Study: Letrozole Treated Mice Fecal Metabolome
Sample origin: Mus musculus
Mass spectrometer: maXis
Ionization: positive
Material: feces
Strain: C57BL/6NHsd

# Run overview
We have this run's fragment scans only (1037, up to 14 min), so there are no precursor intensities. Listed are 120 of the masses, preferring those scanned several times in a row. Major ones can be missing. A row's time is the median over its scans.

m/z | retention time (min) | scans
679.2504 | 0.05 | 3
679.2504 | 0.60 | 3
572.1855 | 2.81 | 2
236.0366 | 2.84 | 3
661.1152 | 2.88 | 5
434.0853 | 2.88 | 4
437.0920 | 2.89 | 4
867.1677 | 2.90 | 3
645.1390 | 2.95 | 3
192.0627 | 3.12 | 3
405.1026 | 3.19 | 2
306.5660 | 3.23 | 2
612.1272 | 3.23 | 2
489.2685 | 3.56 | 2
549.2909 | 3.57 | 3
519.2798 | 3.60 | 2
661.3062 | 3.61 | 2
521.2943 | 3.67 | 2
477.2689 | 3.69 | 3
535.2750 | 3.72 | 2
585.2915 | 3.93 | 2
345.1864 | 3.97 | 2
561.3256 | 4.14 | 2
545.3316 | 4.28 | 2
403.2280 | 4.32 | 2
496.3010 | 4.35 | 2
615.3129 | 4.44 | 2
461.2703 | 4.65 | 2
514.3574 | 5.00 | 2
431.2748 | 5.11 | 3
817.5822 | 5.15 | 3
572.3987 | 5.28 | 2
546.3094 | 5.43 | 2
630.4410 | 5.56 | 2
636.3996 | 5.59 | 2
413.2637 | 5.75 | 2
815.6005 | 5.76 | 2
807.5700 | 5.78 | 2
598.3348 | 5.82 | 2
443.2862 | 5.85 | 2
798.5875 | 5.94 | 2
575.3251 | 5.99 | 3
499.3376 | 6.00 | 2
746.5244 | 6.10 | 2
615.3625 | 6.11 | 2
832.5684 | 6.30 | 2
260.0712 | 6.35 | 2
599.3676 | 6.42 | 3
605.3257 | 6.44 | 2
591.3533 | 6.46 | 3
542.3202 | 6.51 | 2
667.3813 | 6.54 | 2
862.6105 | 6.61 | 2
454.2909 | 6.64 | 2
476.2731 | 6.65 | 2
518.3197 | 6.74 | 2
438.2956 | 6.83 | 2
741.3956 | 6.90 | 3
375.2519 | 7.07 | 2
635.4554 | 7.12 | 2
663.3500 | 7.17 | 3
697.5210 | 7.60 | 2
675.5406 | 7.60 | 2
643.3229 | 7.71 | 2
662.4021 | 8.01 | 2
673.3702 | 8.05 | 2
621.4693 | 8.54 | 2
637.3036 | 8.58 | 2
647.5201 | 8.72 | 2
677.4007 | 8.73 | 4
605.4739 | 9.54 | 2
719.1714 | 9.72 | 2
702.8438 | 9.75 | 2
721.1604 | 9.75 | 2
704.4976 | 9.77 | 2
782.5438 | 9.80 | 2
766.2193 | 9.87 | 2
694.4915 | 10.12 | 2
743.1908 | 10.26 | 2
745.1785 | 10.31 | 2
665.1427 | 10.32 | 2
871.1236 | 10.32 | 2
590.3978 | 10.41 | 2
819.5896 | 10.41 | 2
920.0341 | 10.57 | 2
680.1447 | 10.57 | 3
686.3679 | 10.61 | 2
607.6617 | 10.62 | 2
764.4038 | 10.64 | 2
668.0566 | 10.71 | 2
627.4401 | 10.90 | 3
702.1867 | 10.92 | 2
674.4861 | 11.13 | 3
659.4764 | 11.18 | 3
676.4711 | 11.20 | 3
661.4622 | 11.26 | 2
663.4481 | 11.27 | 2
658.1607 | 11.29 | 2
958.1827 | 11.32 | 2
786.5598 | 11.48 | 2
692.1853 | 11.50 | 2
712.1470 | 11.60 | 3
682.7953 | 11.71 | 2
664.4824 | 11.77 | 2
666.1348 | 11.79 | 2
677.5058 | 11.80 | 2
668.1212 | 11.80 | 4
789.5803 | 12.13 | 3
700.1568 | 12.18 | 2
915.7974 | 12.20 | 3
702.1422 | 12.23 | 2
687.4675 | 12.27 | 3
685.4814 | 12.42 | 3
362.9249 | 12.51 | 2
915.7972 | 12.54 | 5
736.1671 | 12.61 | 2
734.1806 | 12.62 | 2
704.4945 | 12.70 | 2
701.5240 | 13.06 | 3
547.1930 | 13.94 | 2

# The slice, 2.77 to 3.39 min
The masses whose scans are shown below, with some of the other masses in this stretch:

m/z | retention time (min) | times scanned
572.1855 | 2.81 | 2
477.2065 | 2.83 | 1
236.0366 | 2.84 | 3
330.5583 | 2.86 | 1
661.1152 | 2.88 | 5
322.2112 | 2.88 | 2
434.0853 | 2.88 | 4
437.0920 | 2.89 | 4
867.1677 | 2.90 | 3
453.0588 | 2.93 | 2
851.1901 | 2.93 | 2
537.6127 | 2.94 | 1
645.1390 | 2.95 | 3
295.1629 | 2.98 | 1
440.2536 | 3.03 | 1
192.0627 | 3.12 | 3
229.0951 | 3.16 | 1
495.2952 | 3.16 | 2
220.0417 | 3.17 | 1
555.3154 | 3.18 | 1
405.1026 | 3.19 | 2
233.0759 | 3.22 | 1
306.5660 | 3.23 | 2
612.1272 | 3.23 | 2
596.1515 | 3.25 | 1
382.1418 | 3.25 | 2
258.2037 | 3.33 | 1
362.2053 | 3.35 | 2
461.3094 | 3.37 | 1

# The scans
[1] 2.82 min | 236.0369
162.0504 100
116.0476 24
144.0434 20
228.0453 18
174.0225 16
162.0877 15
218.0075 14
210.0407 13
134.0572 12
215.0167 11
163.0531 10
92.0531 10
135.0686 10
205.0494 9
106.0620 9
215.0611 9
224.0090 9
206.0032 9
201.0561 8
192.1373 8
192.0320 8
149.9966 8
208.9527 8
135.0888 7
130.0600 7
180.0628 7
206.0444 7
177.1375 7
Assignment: Ion formula probably C11H10NO3S+.

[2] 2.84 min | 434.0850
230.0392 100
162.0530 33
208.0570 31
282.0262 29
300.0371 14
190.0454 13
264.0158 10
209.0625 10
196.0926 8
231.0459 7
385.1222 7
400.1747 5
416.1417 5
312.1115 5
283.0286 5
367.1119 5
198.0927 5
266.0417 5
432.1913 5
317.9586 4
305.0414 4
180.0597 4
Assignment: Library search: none. Formula candidates: C23H16NO8+ 0.32; C15H20N3O10S+ 0.19.

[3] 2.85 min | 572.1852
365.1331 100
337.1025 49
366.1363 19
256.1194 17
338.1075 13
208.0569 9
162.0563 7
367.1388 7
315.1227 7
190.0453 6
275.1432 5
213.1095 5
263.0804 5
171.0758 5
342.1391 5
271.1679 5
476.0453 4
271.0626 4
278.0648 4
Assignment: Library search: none. Formula candidates: C29H35NO7PS+ 0.20.

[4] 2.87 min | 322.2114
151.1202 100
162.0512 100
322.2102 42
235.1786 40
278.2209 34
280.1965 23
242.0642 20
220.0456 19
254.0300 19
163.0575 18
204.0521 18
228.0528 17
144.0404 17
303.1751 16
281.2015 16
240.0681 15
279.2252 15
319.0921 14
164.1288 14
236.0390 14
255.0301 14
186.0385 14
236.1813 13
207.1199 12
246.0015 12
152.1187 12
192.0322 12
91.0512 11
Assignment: Ion formula probably C17H28N3O3+. Some main peaks are unassigned, so the spectrum may be mixed.

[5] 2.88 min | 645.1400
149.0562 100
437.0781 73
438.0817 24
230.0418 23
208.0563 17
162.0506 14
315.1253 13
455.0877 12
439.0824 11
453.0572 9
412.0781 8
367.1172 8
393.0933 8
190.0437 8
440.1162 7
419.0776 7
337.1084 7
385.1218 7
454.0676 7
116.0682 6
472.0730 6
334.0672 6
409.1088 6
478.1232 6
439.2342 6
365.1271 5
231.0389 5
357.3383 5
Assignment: Ion formula probably C28H30NaO16+. Estimated probability 0.56.
Assigned peaks:
- 149.0562 = C7H10NaO2+
- 231.0389 = C14H8NaO2+
- 437.0781 = C21H18NaO9+
- 453.0572 = C17H18NaO13+
- 455.0877 = C21H20NaO10+

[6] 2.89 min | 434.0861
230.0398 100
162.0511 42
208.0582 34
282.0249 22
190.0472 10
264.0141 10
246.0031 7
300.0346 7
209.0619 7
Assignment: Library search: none. Formula candidates: C15H20N3O10S+ 0.21.

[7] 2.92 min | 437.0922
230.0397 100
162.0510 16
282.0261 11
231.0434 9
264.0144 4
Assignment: Ion formula probably C20H18N2NaO8+. Estimated probability 0.87.
Assigned peaks:
- 162.0510 = C7H9NNaO2+
- 230.0397 = C10H9NNaO4+

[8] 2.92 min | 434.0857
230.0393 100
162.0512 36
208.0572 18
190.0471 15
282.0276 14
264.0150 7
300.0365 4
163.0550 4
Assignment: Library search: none. Formula candidates: C15H20N3O10S+ 0.18.

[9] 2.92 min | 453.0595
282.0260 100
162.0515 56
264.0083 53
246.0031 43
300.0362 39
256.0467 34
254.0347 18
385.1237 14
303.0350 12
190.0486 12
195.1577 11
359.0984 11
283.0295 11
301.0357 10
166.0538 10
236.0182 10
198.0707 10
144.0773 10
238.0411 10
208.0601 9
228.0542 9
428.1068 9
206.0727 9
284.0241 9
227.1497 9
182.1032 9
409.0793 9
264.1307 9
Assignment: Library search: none. Formula candidates: C18H17N2O10S+ 0.14.

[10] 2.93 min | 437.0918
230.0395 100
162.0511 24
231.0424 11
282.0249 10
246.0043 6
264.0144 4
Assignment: Ion formula probably C20H18N2NaO8+. Estimated probability 0.87.
Assigned peaks:
- 162.0511 = C7H9NNaO2+
- 230.0395 = C10H9NNaO4+

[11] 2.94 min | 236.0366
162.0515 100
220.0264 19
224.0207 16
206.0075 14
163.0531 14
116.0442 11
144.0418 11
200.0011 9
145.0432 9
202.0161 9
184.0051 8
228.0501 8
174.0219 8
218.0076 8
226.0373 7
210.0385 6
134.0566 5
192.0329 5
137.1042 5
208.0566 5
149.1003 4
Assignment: Ion formula probably C11H10NO3S+. This scan alone may not settle the call. Some main peaks are unassigned, so the spectrum may be mixed.

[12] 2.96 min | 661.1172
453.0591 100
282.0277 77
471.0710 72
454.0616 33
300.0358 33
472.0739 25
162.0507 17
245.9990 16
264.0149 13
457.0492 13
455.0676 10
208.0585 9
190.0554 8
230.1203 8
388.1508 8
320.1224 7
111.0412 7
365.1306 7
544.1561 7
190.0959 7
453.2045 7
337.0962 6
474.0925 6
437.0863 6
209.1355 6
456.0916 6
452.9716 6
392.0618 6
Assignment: Ion formula probably C33H25O15+. Estimated probability 0.55.
Assigned peaks:
- 245.9990 = C8H6O9+•
- 365.1306 = C29H17+
- 453.0591 = C19H17O13+
- 457.0492 = C25H13O9+

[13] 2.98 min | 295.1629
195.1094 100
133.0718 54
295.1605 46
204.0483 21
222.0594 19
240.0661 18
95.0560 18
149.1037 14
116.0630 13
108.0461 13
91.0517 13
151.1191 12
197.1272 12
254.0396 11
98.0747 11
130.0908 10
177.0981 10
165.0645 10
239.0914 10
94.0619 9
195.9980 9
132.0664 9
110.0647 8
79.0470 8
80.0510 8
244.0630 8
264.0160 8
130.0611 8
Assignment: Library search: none. No confident formula. Neutral losses: C6H10O4 to 149.1037.

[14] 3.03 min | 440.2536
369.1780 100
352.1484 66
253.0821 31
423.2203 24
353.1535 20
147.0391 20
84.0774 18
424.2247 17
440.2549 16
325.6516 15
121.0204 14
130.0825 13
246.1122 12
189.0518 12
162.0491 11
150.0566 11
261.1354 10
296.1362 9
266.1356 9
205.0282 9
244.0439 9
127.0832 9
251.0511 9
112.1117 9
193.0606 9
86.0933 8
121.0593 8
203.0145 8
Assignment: Ion formula probably C25H34N3O4+. Estimated probability 0.65.
Assigned peaks:
- 112.1117 = C7H14N+
- 121.0593 = C3H9N2O3+
- 147.0391 = C4H7N2O4+
- 162.0491 = C4H8N3O4+
- 189.0518 = C11H9O3+
- 246.1122 = C17H14N2+•
- 253.0821 = C16H13O3+
- 261.1354 = C18H17N2+
- 266.1356 = C14H20NO4+
- 296.1362 = C17H18N3O2+
- 352.1484 = C21H22NO4+
- 369.1780 = C21H25N2O4+
- 423.2203 = C25H31N2O4+

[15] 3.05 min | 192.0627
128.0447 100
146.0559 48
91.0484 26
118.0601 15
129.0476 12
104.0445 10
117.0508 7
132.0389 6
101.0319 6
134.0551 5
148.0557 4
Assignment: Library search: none. No confident formula. Neutral losses: CH2O2 to 146.0559, CH2O2 + H2O to 128.0447.

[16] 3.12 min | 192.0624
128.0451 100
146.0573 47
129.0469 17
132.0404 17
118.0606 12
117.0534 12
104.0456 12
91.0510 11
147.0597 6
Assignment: Ion formula probably C8H11NNaO3+. Another ion of the same compound would help confirm this. Estimated probability 0.78.
Assigned peaks:
- 104.0456 = C5H7NNa+
- 117.0534 = C5H9O3+
- 118.0606 = C6H9NNa+
- 128.0451 = C7H7NNa+
- 132.0404 = C6H7NNaO+

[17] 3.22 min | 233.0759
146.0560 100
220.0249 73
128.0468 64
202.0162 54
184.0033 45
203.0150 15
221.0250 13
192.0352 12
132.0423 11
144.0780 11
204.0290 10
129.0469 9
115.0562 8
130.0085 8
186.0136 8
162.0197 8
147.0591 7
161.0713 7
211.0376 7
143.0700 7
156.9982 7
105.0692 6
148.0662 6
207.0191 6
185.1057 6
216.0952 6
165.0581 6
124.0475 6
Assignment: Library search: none. No confident formula. By mass alone: 105.0692 C8H9+.

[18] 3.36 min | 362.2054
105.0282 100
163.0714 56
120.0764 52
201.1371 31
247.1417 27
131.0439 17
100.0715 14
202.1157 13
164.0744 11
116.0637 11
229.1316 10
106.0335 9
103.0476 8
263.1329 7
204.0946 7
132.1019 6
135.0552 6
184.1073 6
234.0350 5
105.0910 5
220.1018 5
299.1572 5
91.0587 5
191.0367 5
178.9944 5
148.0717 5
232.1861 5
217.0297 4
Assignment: C19H28N3O4+; most likely C19H27N3O4 as [M+H]+. No structure assigned. This scan alone may not settle the call. Estimated probability 0.72.
Assigned peaks:
- 105.0282 = C2H5N2O3+
- 105.0910 = C5H13O2+
- 131.0439 = C4H7N2O3+
- 163.0714 = C8H9N3O+•
- 201.1371 = C13H17N2+
- 202.1157 = C8H16N3O3+
- 204.0946 = C7H14N3O4+
- 229.1316 = C14H17N2O+
- 247.1417 = C14H19N2O2+

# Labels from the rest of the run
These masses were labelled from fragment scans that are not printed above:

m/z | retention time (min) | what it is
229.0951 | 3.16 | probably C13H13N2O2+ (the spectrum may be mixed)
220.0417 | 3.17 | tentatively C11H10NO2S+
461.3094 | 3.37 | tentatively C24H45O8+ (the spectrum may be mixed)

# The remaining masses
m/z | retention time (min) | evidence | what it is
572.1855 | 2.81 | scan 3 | no label
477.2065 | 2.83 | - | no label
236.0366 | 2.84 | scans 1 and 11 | tentatively C11H10NO3S+
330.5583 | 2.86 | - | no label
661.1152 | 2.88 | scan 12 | tentatively C33H25O15+
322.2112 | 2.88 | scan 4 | tentatively C17H28N3O3+ (the spectrum may be mixed)
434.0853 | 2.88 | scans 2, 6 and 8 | no label
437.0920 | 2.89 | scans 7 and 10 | tentatively C20H18N2NaO8+
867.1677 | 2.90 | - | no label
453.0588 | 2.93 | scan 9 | no label
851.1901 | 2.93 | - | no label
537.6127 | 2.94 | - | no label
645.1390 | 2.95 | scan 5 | tentatively C28H30NaO16+
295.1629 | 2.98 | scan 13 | no label
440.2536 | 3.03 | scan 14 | tentatively C25H34N3O4+
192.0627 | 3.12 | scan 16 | tentatively C8H11NNaO3+
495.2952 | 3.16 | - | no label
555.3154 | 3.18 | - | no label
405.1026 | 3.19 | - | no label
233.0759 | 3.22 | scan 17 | no label
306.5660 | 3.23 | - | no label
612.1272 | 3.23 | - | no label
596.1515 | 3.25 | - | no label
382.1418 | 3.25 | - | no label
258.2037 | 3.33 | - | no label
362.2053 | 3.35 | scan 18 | probably C19H27N3O4 [M+H]+